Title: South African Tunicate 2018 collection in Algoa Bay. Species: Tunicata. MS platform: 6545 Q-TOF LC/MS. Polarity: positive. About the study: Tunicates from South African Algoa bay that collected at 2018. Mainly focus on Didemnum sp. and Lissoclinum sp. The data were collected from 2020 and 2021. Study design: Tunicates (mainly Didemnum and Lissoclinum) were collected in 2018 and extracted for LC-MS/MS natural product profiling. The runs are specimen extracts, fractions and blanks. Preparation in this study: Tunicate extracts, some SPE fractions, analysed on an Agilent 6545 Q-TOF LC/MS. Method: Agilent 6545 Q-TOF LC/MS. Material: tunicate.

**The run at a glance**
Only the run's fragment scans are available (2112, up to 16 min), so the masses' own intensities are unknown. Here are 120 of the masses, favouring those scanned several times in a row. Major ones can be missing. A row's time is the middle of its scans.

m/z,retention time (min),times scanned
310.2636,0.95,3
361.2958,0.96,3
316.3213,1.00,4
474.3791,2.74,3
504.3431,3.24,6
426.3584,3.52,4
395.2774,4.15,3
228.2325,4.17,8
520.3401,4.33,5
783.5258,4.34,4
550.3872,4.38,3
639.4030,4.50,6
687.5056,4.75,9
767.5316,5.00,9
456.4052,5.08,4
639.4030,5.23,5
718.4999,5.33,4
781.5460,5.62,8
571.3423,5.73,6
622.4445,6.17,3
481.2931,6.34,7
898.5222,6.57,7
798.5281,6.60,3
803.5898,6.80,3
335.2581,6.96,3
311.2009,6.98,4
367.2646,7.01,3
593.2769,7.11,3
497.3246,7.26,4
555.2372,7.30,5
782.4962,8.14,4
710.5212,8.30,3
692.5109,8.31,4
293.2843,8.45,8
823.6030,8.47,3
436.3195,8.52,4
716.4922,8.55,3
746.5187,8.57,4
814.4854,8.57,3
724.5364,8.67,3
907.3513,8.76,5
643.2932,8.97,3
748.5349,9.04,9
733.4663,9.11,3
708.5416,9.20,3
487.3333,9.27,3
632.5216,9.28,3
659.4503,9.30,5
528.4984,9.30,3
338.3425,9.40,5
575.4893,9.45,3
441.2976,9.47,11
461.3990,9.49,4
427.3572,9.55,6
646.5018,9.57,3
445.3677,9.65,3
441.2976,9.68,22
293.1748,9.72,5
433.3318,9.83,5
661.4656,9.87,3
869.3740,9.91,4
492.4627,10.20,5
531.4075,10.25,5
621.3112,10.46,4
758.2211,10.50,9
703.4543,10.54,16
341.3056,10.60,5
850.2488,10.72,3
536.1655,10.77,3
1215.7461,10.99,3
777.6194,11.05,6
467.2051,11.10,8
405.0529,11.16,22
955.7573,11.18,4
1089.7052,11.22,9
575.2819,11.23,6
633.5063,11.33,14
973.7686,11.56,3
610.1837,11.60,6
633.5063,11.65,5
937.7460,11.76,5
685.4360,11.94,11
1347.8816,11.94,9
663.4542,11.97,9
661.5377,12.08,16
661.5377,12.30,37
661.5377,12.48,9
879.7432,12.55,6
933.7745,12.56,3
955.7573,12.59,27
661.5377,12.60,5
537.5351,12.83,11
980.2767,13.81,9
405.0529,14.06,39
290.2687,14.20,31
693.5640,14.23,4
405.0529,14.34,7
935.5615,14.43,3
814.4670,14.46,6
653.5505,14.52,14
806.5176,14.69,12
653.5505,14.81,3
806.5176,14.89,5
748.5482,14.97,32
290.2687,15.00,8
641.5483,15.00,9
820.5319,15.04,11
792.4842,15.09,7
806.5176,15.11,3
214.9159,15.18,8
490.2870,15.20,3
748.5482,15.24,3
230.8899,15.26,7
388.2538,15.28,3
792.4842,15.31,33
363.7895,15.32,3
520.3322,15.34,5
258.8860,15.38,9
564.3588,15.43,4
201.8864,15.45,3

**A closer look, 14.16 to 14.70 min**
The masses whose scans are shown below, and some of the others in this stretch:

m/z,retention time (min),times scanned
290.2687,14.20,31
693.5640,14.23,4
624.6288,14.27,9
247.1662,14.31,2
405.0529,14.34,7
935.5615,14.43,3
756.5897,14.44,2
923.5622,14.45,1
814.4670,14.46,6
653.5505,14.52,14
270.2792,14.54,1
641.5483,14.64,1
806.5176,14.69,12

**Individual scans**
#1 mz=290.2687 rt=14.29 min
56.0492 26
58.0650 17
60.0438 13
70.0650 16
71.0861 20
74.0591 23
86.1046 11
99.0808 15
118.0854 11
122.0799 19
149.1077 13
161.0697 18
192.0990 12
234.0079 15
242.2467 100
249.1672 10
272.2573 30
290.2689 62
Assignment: The ion is C16H36NO3+.
Peak assignments:
- 56.0492 = C3H6N+
- 58.0650 = C3H8N+
- 60.0438 = C2H6NO+
- 70.0650 = C4H8N+
- 71.0861 = C5H11+
- 74.0591 = C3H8NO+
- 99.0808 = C6H11O+
- 118.0854 = C5H12NO2+ loss of C11H24O
- 242.2467 = C15H32NO+ loss of CH4O2
- 272.2573 = C16H34NO2+ loss of H2O
- 290.2689 = C16H36NO3+ precursor

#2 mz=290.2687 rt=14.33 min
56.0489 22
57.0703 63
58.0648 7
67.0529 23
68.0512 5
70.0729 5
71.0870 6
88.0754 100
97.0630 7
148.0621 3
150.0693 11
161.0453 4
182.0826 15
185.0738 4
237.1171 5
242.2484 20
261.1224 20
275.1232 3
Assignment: Likely formula C16H35NO3 ([M+H]+, ion C16H36NO3+).
Peak assignments:
- 56.0489 = C3H6N+
- 57.0703 = C4H9+
- 58.0648 = C3H8N+
- 88.0754 = C4H10NO+
- 242.2484 = C15H32NO+ loss of CH4O2

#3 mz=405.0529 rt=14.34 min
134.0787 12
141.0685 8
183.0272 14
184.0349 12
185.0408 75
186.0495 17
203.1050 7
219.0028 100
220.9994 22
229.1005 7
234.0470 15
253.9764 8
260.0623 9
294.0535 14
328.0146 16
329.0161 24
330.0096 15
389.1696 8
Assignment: Likely formula C24H18ClS2 ([M]+, ion C24H18ClS2+).
Peak assignments:
- 184.0349 = C12H8S+•
- 185.0408 = C12H9S+
- 186.0495 = C12H10S+•
- 219.0028 = C12H8ClS+ loss of C12H10S
- 229.1005 = C18H13+ loss of C6H5ClS2
- 294.0535 = C18H14S2+•
- 328.0146 = C18H13ClS2+•
Structure candidates for C24H18ClS2 [M]+, most likely first:
- (4-chlorophenyl)-phenyl-(4-phenylsulfanylphenyl)sulfanium, Clc1ccc([S+](c2ccccc2)c2ccc(Sc3ccccc3)cc2)cc1: 0.07
- Clc1cc([S+](c2ccccc2)c2ccccc2)ccc1Sc1ccccc1 (in silico): 0.03
- other: 0.90

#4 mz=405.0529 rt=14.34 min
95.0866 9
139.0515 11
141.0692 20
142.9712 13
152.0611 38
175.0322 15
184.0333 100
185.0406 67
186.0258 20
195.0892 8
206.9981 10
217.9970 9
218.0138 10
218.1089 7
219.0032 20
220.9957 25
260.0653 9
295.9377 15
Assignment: Best ion formula, uncertain: C24H18ClS2+.
Peak assignments:
- 141.0692 = C11H9+
- 142.9712 = C6H4ClS+
- 152.0611 = C12H8+•
- 184.0333 = C12H8S+•
- 219.0032 = C12H8ClS+ loss of C12H10S

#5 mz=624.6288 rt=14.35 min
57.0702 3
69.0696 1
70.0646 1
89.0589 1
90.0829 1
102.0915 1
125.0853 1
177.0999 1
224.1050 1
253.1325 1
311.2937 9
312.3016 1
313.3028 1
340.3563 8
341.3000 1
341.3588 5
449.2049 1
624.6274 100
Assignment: [M+H]+ of C40H81NO3; a weak lead is 2-[2-hydroxyethyl(octadecyl)amino]ethyl octadecanoate, CCCCCCCCCCCCCCCCCCN(CCO)CCOC(=O)CCCCCCCCCCCCCCCCC or something close to it. Class: Fatty Acyls.
Peak assignments:
- 57.0702 = C4H9+
- 69.0696 = C5H9+
- 70.0646 = C4H8N+
- 102.0915 = C5H12NO+
- 311.2937 = C20H39O2+
- 340.3563 = C22H46NO+
- 624.6274 = C40H82NO3+ precursor

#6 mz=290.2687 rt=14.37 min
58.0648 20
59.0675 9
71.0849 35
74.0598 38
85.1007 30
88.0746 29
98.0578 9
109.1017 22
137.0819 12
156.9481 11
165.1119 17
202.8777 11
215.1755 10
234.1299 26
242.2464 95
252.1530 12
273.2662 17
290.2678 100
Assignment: Best ion formula, uncertain: C16H36NO3+.
Peak assignments:
- 58.0648 = C3H8N+
- 71.0849 = C5H11+
- 74.0598 = C3H8NO+
- 85.1007 = C6H13+
- 109.1017 = C8H13+
- 242.2464 = C15H32NO+ loss of CH4O2
- 290.2678 = C16H36NO3+ precursor
Structure candidates for C16H32O3 [M+NH4]+, most likely first:
- hydroxyhexadecanoate, CCCCCCCCCCCCCCC(O)C(=O)O: 0.21
- other: 0.79

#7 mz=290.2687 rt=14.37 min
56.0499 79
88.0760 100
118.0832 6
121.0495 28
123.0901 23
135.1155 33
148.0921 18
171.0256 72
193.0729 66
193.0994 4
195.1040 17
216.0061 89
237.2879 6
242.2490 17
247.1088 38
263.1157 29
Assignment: The ion is C16H36NO3+. Much of the strong signal is not assigned to this ion.

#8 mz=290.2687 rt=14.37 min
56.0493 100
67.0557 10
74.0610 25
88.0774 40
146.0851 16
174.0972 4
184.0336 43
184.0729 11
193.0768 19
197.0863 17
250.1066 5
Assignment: The ion is C16H36NO3+. This scan alone may not settle the call. Much of the strong signal is not assigned to this ion.

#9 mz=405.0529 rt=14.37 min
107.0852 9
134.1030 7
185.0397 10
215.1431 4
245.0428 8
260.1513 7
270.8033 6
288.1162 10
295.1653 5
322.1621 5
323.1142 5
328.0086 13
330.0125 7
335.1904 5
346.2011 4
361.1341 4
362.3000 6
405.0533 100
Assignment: Best ion formula, uncertain: C24H18ClS2+. This scan alone may not settle the call.

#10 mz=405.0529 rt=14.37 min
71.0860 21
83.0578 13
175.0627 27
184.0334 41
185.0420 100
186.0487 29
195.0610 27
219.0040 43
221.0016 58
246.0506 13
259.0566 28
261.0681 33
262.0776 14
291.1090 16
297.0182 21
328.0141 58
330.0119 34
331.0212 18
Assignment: Likely formula C24H18ClS2 ([M]+, ion C24H18ClS2+).
Peak assignments:
- 184.0334 = C12H8S+•
- 185.0420 = C12H9S+
- 186.0487 = C12H10S+•
- 219.0040 = C12H8ClS+ loss of C12H10S
- 246.0506 = C17H10S+•
- 259.0566 = C18H11S+ loss of C6H7ClS
- 328.0141 = C18H13ClS2+•
Structure candidates for C24H18ClS2 [M]+, most likely first:
- (4-chlorophenyl)-phenyl-(4-phenylsulfanylphenyl)sulfanium, Clc1ccc([S+](c2ccccc2)c2ccc(Sc3ccccc3)cc2)cc1: 0.07
- Clc1cc([S+](c2ccccc2)c2ccccc2)ccc1Sc1ccccc1 (in silico): 0.03
- other: 0.90

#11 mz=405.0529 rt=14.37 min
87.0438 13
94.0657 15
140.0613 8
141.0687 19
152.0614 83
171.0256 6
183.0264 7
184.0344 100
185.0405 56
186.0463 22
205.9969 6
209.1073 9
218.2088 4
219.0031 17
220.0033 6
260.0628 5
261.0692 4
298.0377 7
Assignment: Best ion formula, uncertain: C24H18ClS2+.
Peak assignments:
- 152.0614 = C12H8+•
- 171.0256 = C11H7S+
- 183.0264 = C12H7S+
- 184.0344 = C12H8S+•
- 219.0031 = C12H8ClS+ loss of C12H10S

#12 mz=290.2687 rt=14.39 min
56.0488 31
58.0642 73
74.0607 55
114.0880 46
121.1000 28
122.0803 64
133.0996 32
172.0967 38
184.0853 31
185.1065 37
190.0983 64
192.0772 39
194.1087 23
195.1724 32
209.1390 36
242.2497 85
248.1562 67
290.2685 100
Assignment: Best ion formula, uncertain: C16H36NO3+.

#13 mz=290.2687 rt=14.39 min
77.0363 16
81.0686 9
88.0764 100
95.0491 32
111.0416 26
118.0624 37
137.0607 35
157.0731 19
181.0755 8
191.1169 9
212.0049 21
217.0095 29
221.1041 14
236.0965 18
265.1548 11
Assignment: Best ion formula, uncertain: C16H36NO3+.

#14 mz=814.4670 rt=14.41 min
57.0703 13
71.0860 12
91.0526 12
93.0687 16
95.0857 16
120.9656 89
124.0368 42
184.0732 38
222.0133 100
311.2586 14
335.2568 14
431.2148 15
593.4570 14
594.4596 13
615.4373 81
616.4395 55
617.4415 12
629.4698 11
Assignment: Fragments with one fitting formula: 95.0857 C7H11+, 71.0860 C5H11+, 57.0703 C4H9+. Formula: undetermined. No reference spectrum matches.

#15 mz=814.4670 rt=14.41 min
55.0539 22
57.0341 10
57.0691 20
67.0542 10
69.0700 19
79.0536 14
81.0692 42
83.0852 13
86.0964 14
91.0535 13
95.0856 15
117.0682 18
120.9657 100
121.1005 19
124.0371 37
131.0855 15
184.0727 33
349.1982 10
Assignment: Fragments with one fitting formula: 131.0855 C10H11+, 121.1005 C9H13+, 95.0856 C7H11+, 91.0535 C7H7+, 86.0964 C5H12N+, 83.0852 C6H11+, 81.0692 C6H9+, 79.0536 C6H7+, 69.0700 C5H9+, 67.0542 C5H7+, 57.0691 C4H9+, 57.0341 C3H5O+, 55.0539 C4H7+. Formula: undetermined. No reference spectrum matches.

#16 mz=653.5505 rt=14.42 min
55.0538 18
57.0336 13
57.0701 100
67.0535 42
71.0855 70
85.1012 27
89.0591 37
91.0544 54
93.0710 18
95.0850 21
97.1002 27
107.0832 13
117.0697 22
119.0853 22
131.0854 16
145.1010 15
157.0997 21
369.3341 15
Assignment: Likely formula C43H74O5 ([M+H-H2O]+, ion C43H73O4+). This scan alone may not settle the call.
Peak assignments:
- 55.0538 = C4H7+
- 57.0336 = C3H5O+
- 57.0701 = C4H9+
- 67.0535 = C5H7+
- 71.0855 = C5H11+
- 85.1012 = C6H13+
- 91.0544 = C7H7+
- 95.0850 = C7H11+
- 97.1002 = C7H13+
- 117.0697 = C9H9+
- 119.0853 = C9H11+
- 131.0854 = C10H11+
- 145.1010 = C11H13+
- 369.3341 = C23H45O3+

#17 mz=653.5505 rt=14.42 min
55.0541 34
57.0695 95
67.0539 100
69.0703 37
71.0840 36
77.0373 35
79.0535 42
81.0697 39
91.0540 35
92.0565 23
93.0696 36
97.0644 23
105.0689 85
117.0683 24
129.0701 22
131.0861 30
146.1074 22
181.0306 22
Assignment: Likely formula C43H74O5 ([M+H-H2O]+, ion C43H73O4+). This scan alone may not settle the call.
Peak assignments:
- 55.0541 = C4H7+
- 57.0695 = C4H9+
- 67.0539 = C5H7+
- 69.0703 = C5H9+
- 79.0535 = C6H7+
- 81.0697 = C6H9+
- 91.0540 = C7H7+
- 93.0696 = C7H9+
- 97.0644 = C6H9O+
- 105.0689 = C8H9+
- 129.0701 = C10H9+
- 131.0861 = C10H11+

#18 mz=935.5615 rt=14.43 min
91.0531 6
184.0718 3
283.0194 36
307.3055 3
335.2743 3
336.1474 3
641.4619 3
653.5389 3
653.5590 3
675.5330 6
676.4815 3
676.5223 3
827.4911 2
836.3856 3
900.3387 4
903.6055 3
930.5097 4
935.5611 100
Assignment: Likely the lipid PI 40:5 (C49H85O13P, [M+Na]+).
Peak assignments:
- 283.0194 = C6H13NaO9P+
- 335.2743 = C25H35+
- 653.5590 = C38H79NaO4P+
- 935.5611 = C49H85NaO13P+ precursor

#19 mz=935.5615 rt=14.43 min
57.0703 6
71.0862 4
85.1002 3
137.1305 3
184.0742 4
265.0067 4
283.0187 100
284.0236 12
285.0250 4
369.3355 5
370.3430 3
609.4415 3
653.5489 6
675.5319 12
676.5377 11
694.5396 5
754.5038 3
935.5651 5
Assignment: Likely formula C49H85O13P ([M+Na]+, ion C49H85NaO13P+). Class: Glycerophospholipids.
Peak assignments:
- 57.0703 = C4H9+
- 71.0862 = C5H11+
- 283.0187 = C6H13NaO9P+
- 369.3355 = C23H45O3+
- 935.5651 = C49H85NaO13P+ precursor

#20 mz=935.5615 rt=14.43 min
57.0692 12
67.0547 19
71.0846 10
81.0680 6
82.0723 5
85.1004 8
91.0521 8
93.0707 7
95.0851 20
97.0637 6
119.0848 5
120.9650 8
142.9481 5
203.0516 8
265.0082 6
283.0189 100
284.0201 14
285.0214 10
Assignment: Likely the lipid PI 40:5 (C49H85O13P, [M+Na]+).
Peak assignments:
- 57.0692 = C4H9+
- 67.0547 = C5H7+
- 71.0846 = C5H11+
- 85.1004 = C6H13+
- 93.0707 = C7H9+
- 95.0851 = C7H11+
- 97.0637 = C6H9O+
- 119.0848 = C9H11+
- 203.0516 = C6H12NaO6+
- 265.0082 = C6H11NaO8P+
- 283.0189 = C6H13NaO9P+

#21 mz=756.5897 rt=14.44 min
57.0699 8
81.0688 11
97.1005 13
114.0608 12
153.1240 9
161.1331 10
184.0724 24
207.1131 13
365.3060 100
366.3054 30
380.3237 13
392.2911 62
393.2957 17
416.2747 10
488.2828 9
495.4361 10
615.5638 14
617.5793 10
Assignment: The ion is C43H83NO7P+. Class: Glycerophospholipids.
Peak assignments:
- 57.0699 = C4H9+
- 97.1005 = C7H13+
- 161.1331 = C12H17+
- 184.0724 = C5H15NO4P+
- 207.1131 = C9H20O3P+
- 365.3060 = C23H41O3+
- 392.2911 = C20H43NO4P+
- 416.2747 = C18H43NO7P+

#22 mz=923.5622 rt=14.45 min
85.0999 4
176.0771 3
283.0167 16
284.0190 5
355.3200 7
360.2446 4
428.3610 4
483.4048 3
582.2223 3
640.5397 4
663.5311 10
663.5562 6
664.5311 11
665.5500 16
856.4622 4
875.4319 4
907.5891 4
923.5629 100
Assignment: Likely the lipid PI 39:4 (C48H85O13P, [M+Na]+).
Peak assignments:
- 355.3200 = C22H43O3+
- 360.2446 = C26H32O+•
- 483.4048 = C29H55O5+
- 582.2223 = C26H40NaO11P+•
- 923.5629 = C48H85NaO13P+ precursor

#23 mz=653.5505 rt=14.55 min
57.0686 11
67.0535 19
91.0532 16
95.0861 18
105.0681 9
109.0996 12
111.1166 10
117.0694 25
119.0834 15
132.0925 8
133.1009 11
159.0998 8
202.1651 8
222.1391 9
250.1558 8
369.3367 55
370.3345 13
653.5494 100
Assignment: Best ion formula, uncertain: C43H73O4+.
Peak assignments:
- 67.0535 = C5H7+
- 91.0532 = C7H7+
- 95.0861 = C7H11+
- 111.1166 = C8H15+
- 117.0694 = C9H9+
- 132.0925 = C10H12+•
- 133.1009 = C10H13+
- 222.1391 = C17H18+•
- 250.1558 = C15H22O3+•
- 369.3367 = C23H45O3+
- 653.5494 = C43H73O4+ precursor

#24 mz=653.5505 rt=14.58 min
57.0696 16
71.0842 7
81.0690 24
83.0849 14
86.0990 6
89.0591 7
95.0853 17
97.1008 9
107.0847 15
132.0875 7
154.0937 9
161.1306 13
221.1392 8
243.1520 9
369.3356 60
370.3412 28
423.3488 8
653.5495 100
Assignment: Likely formula C43H74O5 ([M+H-H2O]+, ion C43H73O4+). This scan alone may not settle the call.
Peak assignments:
- 57.0696 = C4H9+
- 81.0690 = C6H9+
- 83.0849 = C6H11+
- 95.0853 = C7H11+
- 97.1008 = C7H13+
- 107.0847 = C8H11+
- 369.3356 = C23H45O3+
- 423.3488 = C26H47O4+
- 653.5495 = C43H73O4+ precursor

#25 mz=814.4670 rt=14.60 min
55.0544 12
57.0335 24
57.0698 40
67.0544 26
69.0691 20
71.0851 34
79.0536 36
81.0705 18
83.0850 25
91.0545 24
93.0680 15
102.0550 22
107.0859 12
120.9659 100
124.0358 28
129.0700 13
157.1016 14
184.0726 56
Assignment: Fragments with one fitting formula: 157.1016 C12H13+, 129.0700 C10H9+, 107.0859 C8H11+, 102.0550 C4H8NO2+, 91.0545 C7H7+, 83.0850 C6H11+, 81.0705 C6H9+, 79.0536 C6H7+, 71.0851 C5H11+, 69.0691 C5H9+, 67.0544 C5H7+, 57.0698 C4H9+, 57.0335 C3H5O+, 55.0544 C4H7+. Commonly read as 91.0545 (benzyl or tropylium), though other structures fit. Formula: undetermined. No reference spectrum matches.

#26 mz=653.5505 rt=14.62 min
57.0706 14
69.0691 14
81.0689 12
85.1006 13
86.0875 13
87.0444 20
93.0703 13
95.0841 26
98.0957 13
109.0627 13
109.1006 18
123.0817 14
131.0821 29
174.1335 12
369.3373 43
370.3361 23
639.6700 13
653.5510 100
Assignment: Best ion formula, uncertain: C43H73O4+. This scan alone may not settle the call.

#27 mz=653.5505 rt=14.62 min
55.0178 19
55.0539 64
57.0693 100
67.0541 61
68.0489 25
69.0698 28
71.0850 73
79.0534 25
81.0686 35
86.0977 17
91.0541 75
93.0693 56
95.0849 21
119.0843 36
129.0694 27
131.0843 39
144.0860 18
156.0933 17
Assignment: Fragments with one fitting formula: 129.0694 C10H9+, 95.0849 C7H11+, 93.0693 C7H9+, 91.0541 C7H7+, 79.0534 C6H7+, 71.0850 C5H11+, 69.0698 C5H9+, 68.0489 C4H6N+, 67.0541 C5H7+, 57.0693 C4H9+, 55.0539 C4H7+, 55.0178 C3H3O+. Commonly read as 91.0541 (benzyl or tropylium), though other structures fit. Formula: undetermined. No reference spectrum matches.

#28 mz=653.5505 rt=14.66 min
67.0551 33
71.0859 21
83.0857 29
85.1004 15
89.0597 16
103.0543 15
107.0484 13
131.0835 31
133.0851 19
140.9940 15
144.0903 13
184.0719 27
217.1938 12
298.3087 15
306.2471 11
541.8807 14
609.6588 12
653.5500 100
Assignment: Fragments with one fitting formula: 103.0543 C8H7+, 89.0597 C4H9O2+, 85.1004 C6H13+, 83.0857 C6H11+, 71.0859 C5H11+. Commonly read as 89.0597 (polyethylene glycol unit), though other structures fit. Formula: undetermined. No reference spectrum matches.

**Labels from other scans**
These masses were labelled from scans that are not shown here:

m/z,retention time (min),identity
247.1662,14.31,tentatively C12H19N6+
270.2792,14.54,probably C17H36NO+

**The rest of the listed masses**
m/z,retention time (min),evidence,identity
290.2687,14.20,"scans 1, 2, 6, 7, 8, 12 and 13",probably C16H35NO3 [M+H]+
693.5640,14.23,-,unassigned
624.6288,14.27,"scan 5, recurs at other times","tentatively 2-[2-hydroxyethyl(octadecyl)amino]ethyl octadecanoate or an isomer, C40H81NO3 [M+H]+, usually a lab contaminant (perhaps background, or a peak's tail)"
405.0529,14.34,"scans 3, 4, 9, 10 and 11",probably C24H18ClS2 [M]+
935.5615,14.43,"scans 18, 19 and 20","likely PI 40:5, C49H85O13P [M+Na]+"
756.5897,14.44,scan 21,C43H83NO7P+
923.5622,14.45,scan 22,"likely PI 39:4, C48H85O13P [M+Na]+"
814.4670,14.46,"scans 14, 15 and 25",unassigned
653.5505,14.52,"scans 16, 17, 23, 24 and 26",probably C43H74O5 [M+H-H2O]+
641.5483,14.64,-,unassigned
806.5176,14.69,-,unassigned